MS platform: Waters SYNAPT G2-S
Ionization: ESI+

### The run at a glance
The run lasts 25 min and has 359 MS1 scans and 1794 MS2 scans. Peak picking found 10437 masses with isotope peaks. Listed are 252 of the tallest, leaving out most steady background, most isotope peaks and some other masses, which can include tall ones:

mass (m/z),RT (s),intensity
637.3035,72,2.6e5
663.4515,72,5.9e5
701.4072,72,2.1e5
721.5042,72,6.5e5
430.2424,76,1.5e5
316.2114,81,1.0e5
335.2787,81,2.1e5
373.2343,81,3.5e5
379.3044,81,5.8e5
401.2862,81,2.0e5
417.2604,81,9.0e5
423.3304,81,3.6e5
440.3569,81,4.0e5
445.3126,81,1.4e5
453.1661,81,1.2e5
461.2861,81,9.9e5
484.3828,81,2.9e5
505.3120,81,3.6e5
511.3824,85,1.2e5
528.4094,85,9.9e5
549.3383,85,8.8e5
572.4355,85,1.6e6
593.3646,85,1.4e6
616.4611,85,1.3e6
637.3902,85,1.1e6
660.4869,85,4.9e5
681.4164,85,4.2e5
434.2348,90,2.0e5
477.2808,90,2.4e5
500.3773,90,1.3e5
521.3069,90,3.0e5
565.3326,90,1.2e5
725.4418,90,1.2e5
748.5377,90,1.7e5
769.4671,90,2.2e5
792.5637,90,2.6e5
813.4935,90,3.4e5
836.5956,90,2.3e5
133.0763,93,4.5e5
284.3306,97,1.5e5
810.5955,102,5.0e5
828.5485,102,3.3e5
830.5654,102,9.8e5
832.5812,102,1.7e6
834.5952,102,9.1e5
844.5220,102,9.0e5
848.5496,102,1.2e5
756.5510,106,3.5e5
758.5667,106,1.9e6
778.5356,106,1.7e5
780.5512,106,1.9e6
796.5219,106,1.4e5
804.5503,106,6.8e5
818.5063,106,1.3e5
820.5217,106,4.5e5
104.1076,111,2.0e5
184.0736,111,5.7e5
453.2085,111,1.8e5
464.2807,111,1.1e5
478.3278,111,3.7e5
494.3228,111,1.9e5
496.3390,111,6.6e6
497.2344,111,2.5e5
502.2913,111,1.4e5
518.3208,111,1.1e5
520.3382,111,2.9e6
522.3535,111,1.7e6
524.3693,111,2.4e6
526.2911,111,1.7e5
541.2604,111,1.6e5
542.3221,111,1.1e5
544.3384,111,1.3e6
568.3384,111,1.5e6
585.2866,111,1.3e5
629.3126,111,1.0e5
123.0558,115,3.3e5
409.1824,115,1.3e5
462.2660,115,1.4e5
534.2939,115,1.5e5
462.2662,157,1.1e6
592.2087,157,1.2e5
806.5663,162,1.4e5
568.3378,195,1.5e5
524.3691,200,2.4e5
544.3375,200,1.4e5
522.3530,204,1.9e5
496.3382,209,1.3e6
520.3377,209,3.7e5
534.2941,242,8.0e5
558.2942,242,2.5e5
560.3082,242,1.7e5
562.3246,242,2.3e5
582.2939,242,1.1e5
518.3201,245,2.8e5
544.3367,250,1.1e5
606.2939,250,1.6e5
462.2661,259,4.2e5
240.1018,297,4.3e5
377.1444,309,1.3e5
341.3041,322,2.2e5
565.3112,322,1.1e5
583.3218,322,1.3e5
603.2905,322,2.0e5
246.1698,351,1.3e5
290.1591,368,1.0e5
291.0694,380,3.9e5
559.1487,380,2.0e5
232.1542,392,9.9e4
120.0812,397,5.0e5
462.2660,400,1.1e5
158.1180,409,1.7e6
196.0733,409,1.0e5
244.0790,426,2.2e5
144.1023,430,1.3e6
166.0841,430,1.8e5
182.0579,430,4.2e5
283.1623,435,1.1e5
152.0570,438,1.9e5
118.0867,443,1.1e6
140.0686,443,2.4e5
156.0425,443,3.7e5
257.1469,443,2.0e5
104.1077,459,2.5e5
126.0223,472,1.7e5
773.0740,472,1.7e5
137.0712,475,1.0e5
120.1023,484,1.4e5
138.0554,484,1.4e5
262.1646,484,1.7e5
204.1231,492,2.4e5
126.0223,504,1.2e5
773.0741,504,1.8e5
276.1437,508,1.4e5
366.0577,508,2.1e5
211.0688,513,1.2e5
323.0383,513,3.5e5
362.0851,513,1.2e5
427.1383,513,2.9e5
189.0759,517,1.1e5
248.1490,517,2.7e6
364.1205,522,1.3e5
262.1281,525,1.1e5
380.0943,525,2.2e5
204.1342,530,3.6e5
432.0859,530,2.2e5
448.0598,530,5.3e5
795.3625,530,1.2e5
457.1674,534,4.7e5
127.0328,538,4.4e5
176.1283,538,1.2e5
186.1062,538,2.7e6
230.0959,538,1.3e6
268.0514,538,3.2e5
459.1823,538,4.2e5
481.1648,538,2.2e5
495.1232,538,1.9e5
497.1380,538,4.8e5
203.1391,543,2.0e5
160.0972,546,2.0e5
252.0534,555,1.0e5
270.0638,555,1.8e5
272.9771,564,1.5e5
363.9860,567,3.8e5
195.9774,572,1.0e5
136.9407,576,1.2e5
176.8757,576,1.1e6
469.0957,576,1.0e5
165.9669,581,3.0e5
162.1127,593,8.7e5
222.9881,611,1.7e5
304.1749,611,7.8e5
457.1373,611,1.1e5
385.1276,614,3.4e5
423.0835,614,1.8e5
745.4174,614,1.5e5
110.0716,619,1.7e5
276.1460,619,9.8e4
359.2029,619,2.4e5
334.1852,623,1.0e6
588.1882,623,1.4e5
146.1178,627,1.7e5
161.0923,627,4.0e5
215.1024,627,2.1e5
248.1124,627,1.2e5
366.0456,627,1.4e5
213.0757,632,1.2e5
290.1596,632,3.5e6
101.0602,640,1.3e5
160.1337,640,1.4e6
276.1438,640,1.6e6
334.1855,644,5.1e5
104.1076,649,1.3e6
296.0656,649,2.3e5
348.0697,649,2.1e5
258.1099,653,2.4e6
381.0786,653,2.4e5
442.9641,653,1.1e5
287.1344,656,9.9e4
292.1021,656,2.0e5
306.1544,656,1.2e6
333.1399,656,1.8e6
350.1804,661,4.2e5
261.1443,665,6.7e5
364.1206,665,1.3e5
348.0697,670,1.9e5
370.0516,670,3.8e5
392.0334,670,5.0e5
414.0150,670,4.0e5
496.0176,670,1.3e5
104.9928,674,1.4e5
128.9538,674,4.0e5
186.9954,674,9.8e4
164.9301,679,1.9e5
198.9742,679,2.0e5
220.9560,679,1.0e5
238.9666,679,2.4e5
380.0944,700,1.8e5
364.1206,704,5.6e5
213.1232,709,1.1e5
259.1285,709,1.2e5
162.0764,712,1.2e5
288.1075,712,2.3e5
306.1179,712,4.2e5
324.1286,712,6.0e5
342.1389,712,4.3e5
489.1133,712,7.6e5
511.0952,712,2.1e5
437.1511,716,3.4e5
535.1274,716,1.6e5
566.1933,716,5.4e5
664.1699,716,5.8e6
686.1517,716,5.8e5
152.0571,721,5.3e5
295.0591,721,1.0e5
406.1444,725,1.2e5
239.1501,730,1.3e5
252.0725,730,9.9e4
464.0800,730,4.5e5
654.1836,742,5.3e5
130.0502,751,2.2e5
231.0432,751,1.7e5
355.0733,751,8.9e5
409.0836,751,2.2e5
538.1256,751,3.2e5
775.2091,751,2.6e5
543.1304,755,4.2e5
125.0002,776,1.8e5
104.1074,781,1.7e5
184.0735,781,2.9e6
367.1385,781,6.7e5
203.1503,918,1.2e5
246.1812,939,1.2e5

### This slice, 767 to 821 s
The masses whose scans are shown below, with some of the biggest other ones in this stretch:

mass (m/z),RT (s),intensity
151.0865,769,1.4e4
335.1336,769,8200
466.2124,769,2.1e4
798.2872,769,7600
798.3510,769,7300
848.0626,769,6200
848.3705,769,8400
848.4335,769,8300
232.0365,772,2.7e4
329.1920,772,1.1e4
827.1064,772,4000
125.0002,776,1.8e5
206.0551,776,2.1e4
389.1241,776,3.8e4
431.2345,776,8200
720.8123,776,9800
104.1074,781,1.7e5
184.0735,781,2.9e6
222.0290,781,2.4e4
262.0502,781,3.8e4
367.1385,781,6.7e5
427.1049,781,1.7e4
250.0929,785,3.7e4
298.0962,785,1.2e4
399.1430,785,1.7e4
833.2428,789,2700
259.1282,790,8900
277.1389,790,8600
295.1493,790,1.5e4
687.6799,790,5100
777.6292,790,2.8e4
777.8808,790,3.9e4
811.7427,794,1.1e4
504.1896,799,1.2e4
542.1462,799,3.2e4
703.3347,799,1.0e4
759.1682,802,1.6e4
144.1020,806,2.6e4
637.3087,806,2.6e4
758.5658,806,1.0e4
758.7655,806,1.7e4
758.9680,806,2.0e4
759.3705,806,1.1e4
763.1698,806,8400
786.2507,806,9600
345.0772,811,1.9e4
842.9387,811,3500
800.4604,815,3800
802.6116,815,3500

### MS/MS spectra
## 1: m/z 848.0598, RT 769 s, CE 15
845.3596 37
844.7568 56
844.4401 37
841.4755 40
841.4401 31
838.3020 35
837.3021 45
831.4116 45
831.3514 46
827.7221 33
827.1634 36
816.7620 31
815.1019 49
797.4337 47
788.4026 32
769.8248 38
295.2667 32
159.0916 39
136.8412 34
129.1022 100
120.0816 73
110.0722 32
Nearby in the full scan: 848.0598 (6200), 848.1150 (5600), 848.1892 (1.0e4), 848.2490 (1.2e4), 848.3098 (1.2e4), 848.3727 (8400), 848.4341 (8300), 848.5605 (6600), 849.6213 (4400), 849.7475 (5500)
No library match. No formula scored well. By mass alone: 159.0916 C10H11N2+, 120.0816 C8H10N+. Possible markers: 159.0916 (tryptophan immonium), 120.0816 (phenylalanine immonium). The spectrum may be mixed.

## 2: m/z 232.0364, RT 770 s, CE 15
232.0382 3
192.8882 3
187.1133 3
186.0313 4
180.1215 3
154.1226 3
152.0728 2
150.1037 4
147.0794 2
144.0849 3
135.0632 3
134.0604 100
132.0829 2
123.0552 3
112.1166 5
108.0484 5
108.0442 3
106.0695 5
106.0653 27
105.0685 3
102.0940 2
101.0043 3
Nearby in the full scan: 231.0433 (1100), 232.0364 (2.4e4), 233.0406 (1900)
Tentative composition C8H11NO5P+. This scan alone may not settle the call. (p = 0.84).
Peak formulas, by exact mass: 106.0653 = C7H8N+; 134.0604 = C8H8NO+ (loss of H3PO4); 232.0382 = precursor

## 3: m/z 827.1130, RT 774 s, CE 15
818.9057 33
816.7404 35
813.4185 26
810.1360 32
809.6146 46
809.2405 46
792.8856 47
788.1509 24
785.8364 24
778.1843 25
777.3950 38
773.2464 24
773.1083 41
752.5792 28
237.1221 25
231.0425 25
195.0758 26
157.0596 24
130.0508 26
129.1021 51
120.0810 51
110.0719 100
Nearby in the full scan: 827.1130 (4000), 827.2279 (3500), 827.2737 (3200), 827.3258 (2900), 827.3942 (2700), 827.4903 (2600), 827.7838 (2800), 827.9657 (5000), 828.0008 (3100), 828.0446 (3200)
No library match. No formula scored well. By mass alone: 130.0508 C5H8NO3+, 120.0810 C8H10N+. Possible markers: 120.0810 (phenylalanine immonium). The spectrum may be mixed.

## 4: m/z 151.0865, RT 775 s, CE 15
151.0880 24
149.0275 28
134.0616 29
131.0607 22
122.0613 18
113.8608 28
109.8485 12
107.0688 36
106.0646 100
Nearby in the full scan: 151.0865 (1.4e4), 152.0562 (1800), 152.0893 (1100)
Ion formula C8H11N2O+; adduct and structure open. This scan alone may not settle the call.

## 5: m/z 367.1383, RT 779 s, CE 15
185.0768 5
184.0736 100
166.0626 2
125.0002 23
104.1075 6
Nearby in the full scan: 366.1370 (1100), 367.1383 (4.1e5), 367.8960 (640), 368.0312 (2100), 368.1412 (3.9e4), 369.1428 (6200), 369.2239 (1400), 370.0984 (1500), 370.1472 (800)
[2M+H]+ of C5H14NO4P, probably Phosphocholine, C[N+](C)(C)CCOP(=O)([O-])O. This ion alone may not settle the call. (p = 0.89).
Peak formulas, by exact mass: 104.1075 = C5H14NO+ choline; 125.0002 = C2H6O4P+; 184.0736 = C5H15NO4P+ phosphocholine head group

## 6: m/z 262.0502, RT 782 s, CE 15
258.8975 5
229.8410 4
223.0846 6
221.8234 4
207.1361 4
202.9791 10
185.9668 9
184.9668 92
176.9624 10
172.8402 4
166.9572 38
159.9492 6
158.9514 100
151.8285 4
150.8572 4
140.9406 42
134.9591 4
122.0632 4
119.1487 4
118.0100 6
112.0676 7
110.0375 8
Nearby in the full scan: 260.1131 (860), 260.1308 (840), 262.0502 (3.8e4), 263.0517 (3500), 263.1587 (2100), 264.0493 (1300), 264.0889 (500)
Likely inorganic or metal-containing ion. (p = 0.80)

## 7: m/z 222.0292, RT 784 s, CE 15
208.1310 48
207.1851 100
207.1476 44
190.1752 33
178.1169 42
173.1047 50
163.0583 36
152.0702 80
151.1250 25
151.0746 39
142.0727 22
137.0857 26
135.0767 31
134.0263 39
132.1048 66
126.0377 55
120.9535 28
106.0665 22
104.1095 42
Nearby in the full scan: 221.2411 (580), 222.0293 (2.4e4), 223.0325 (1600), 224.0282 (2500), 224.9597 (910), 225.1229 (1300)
Elutes with scan 5, and together they fit one molecule, C5H14NO4P, as [2M+H]+ there and [M+K]+ here. So this ion is probably C5H14KNO4P+.

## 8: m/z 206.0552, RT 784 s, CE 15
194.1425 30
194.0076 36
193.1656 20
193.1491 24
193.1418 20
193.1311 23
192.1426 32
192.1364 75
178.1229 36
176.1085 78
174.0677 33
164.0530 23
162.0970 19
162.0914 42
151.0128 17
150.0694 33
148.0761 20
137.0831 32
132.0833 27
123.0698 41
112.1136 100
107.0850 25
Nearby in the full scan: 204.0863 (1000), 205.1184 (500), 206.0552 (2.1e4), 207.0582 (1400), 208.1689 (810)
Tentative composition C5H14NNaO4P+. This ion alone may not settle the call. Some main peaks are unassigned, so the spectrum may be mixed.

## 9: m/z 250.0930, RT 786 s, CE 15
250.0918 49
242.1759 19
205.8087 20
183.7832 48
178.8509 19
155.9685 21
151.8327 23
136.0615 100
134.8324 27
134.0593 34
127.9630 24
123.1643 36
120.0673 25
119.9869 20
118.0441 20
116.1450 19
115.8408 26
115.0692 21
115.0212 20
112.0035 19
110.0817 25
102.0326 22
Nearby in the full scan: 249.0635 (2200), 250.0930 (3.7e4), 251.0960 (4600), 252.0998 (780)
Ion formula C10H12N5O3+; adduct and structure open. Possibly formed in the source. Some main peaks are unassigned, so the spectrum may be mixed.

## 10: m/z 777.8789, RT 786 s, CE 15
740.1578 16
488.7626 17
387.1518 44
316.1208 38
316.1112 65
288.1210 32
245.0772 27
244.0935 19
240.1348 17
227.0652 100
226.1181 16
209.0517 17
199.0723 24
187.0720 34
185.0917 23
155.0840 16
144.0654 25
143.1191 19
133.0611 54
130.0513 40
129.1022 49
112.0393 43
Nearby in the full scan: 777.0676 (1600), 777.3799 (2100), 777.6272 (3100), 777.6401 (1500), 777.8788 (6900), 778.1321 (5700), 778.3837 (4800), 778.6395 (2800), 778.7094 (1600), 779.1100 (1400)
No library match. No formula scored well. By mass alone: 144.0654 C6H10NO3+, 112.0393 C5H6NO2+. The spectrum may be mixed.

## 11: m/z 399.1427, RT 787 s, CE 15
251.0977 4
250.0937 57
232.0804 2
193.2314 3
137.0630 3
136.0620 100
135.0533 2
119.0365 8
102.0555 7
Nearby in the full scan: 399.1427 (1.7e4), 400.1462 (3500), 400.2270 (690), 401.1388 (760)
Ion formula C15H23N6O5S+; adduct and structure open. (p = 1.00). Likely class: 5'-deoxyribonucleosides.
Peak formulas, by exact mass: 102.0555 = C4H8NO2+; 136.0620 = C5H6N5+; 250.0937 = C10H12N5O3+

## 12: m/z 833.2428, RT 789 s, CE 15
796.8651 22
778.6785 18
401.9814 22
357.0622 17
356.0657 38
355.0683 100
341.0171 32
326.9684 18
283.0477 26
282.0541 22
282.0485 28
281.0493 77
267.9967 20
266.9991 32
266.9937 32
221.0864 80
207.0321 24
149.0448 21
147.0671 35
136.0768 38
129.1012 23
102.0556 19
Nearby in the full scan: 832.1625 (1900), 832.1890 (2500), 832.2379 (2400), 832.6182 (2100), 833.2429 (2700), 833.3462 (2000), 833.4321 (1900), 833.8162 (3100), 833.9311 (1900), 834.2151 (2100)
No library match. No formula scored well. By mass alone: 136.0768 C8H10NO+, 102.0556 C4H8NO2+. Possible markers: 136.0768 (tyrosine immonium). The spectrum may be mixed.

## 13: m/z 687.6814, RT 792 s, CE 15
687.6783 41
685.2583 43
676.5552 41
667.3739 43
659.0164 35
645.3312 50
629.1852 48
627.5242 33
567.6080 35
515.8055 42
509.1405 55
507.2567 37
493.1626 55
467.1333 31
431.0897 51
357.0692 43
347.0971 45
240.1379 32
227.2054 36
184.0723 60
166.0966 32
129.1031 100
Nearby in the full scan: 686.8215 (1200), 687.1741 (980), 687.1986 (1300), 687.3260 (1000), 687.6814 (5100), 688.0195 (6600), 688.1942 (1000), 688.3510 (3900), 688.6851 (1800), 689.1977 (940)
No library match. No formula scored well. By mass alone: 129.1031 C6H13N2O+. The spectrum may be mixed.

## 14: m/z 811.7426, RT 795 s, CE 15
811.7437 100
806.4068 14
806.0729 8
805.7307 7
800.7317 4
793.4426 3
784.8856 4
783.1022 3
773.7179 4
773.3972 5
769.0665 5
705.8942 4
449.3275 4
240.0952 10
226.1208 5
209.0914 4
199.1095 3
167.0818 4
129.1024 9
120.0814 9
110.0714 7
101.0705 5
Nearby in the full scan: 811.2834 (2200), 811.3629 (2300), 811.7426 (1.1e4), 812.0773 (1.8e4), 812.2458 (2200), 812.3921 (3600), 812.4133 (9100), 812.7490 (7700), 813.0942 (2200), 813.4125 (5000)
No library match. No formula scored well. By mass alone: 120.0814 C8H10N+, 110.0714 C5H8N3+, 101.0705 C4H9N2O+. Possible markers: 120.0814 (phenylalanine immonium), 110.0714 (histidine immonium). The spectrum may be mixed.

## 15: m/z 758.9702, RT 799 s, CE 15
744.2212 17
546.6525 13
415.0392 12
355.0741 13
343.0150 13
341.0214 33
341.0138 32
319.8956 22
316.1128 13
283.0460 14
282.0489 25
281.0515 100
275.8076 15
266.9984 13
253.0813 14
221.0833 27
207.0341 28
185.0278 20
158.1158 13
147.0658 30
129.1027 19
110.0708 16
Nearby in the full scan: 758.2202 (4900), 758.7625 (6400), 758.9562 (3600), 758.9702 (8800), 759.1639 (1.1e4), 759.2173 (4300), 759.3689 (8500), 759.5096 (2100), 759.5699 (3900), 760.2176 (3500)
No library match. No formula scored well. By mass alone: 129.1027 C6H13N2O+, 110.0708 C5H8N3+. Possible markers: 110.0708 (histidine immonium). The spectrum may be mixed.

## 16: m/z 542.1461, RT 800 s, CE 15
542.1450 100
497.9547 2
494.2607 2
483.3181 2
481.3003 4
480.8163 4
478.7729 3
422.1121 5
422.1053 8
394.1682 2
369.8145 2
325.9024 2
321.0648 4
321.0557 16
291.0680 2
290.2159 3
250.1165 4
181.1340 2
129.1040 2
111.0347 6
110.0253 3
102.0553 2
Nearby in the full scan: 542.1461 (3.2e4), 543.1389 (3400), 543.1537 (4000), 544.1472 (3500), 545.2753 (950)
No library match. No formula scored well. By mass alone: 102.0553 C4H8NO2+.

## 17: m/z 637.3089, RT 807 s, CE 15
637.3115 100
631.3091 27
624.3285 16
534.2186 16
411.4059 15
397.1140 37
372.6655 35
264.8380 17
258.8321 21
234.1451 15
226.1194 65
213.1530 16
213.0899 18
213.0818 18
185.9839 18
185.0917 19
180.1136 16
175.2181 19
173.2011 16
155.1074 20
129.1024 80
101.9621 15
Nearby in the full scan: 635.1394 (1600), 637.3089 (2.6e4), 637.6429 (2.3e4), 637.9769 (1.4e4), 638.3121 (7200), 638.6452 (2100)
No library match. Candidate ion formulas, none certain: C27H51N4O9P2+, score 0.33. By mass alone: 173.2011 C10H25N2+, 155.1074 C9H15O2+, 129.1024 C6H13N2O+. The spectrum may be mixed.

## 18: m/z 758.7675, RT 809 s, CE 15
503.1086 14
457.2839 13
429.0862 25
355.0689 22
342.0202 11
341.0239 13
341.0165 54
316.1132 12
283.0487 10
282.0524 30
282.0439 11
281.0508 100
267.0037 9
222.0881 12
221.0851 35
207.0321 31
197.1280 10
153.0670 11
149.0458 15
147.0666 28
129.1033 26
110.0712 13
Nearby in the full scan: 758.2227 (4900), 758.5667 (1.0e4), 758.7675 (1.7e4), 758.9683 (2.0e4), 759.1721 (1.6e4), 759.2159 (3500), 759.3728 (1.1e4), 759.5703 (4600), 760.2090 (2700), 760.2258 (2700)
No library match. No formula scored well. By mass alone: 129.1033 C6H13N2O+, 110.0712 C5H8N3+. The spectrum may be mixed.

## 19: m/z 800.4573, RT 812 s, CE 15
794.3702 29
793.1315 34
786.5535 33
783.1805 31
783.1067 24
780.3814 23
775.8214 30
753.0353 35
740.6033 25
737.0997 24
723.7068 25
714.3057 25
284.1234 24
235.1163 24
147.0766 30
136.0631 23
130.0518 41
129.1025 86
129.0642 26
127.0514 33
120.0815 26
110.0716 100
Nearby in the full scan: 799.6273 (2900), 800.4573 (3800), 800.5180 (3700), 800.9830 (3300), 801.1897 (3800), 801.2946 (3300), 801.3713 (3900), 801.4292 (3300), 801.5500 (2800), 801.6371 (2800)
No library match. No formula scored well. By mass alone: 147.0766 C5H11N2O3+, 129.1025 C6H13N2O+, 120.0815 C8H10N+, 110.0716 C5H8N3+. Possible markers: 120.0815 (phenylalanine immonium), 110.0716 (histidine immonium). The spectrum may be mixed.

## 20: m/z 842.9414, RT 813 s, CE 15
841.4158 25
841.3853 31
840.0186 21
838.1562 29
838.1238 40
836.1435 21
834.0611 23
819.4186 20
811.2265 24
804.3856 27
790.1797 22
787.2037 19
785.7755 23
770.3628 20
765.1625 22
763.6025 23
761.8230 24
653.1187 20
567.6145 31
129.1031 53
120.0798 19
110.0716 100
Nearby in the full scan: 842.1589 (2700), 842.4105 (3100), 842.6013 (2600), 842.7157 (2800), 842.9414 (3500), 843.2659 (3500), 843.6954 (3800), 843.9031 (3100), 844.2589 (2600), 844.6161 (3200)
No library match. No formula scored well. By mass alone: 129.1031 C6H13N2O+, 110.0716 C5H8N3+. Possible markers: 110.0716 (histidine immonium). The spectrum may be mixed.

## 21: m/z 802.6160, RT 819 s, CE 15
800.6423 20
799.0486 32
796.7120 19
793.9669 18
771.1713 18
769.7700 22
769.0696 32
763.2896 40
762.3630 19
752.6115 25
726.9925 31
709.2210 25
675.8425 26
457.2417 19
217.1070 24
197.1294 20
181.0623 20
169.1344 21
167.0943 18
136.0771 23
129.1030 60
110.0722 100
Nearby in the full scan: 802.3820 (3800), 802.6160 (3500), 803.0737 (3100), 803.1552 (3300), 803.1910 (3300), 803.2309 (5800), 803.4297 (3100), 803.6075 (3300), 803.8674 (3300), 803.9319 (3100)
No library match. No formula scored well. By mass alone: 169.1344 C9H17N2O+, 129.1030 C6H13N2O+. The spectrum may be mixed.

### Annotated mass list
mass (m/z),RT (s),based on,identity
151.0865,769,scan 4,probably C8H11N2O+
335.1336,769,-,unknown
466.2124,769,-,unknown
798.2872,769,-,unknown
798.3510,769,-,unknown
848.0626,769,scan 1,unknown
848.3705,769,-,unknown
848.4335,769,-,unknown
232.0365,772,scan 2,tentatively C8H11NO5P+
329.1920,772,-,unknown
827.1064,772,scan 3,unknown
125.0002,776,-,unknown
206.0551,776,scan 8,tentatively C5H14NNaO4P+ (the spectrum may be mixed)
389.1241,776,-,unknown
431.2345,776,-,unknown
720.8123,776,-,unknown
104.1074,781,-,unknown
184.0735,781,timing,probably [M+H]+ of the molecule that gives 367.1385 (likely Phosphocholine)
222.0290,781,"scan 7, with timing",probably [M+K]+ of the molecule that gives 367.1385 (likely Phosphocholine)
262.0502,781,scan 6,probably an inorganic or metal-containing ion
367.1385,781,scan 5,"likely Phosphocholine, C5H14NO4P [2M+H]+"
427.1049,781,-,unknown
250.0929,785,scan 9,probably C10H12N5O3+ (the spectrum may be mixed)
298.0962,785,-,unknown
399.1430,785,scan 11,C15H23N6O5S+
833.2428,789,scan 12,unknown
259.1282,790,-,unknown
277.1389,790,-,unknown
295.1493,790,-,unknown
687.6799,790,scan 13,unknown
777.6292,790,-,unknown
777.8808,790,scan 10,unknown
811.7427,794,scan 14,unknown
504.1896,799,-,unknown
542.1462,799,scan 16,unknown
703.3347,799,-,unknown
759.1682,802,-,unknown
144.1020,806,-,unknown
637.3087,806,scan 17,unknown
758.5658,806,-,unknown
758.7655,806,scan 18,unknown
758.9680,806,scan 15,unknown
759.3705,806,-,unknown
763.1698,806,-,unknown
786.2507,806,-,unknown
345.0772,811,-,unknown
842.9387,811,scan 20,unknown
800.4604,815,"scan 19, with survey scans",probably an isotope peak of 799.9585
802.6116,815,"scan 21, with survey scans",probably an isotope peak of 800.6108

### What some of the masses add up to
- At 781 s, 3 masses probably come from one molecule, likely Phosphocholine (C5H14NO4P): 367.1385 [2M+H]+, 184.0735 [M+H]+ and 222.0290 [M+K]+.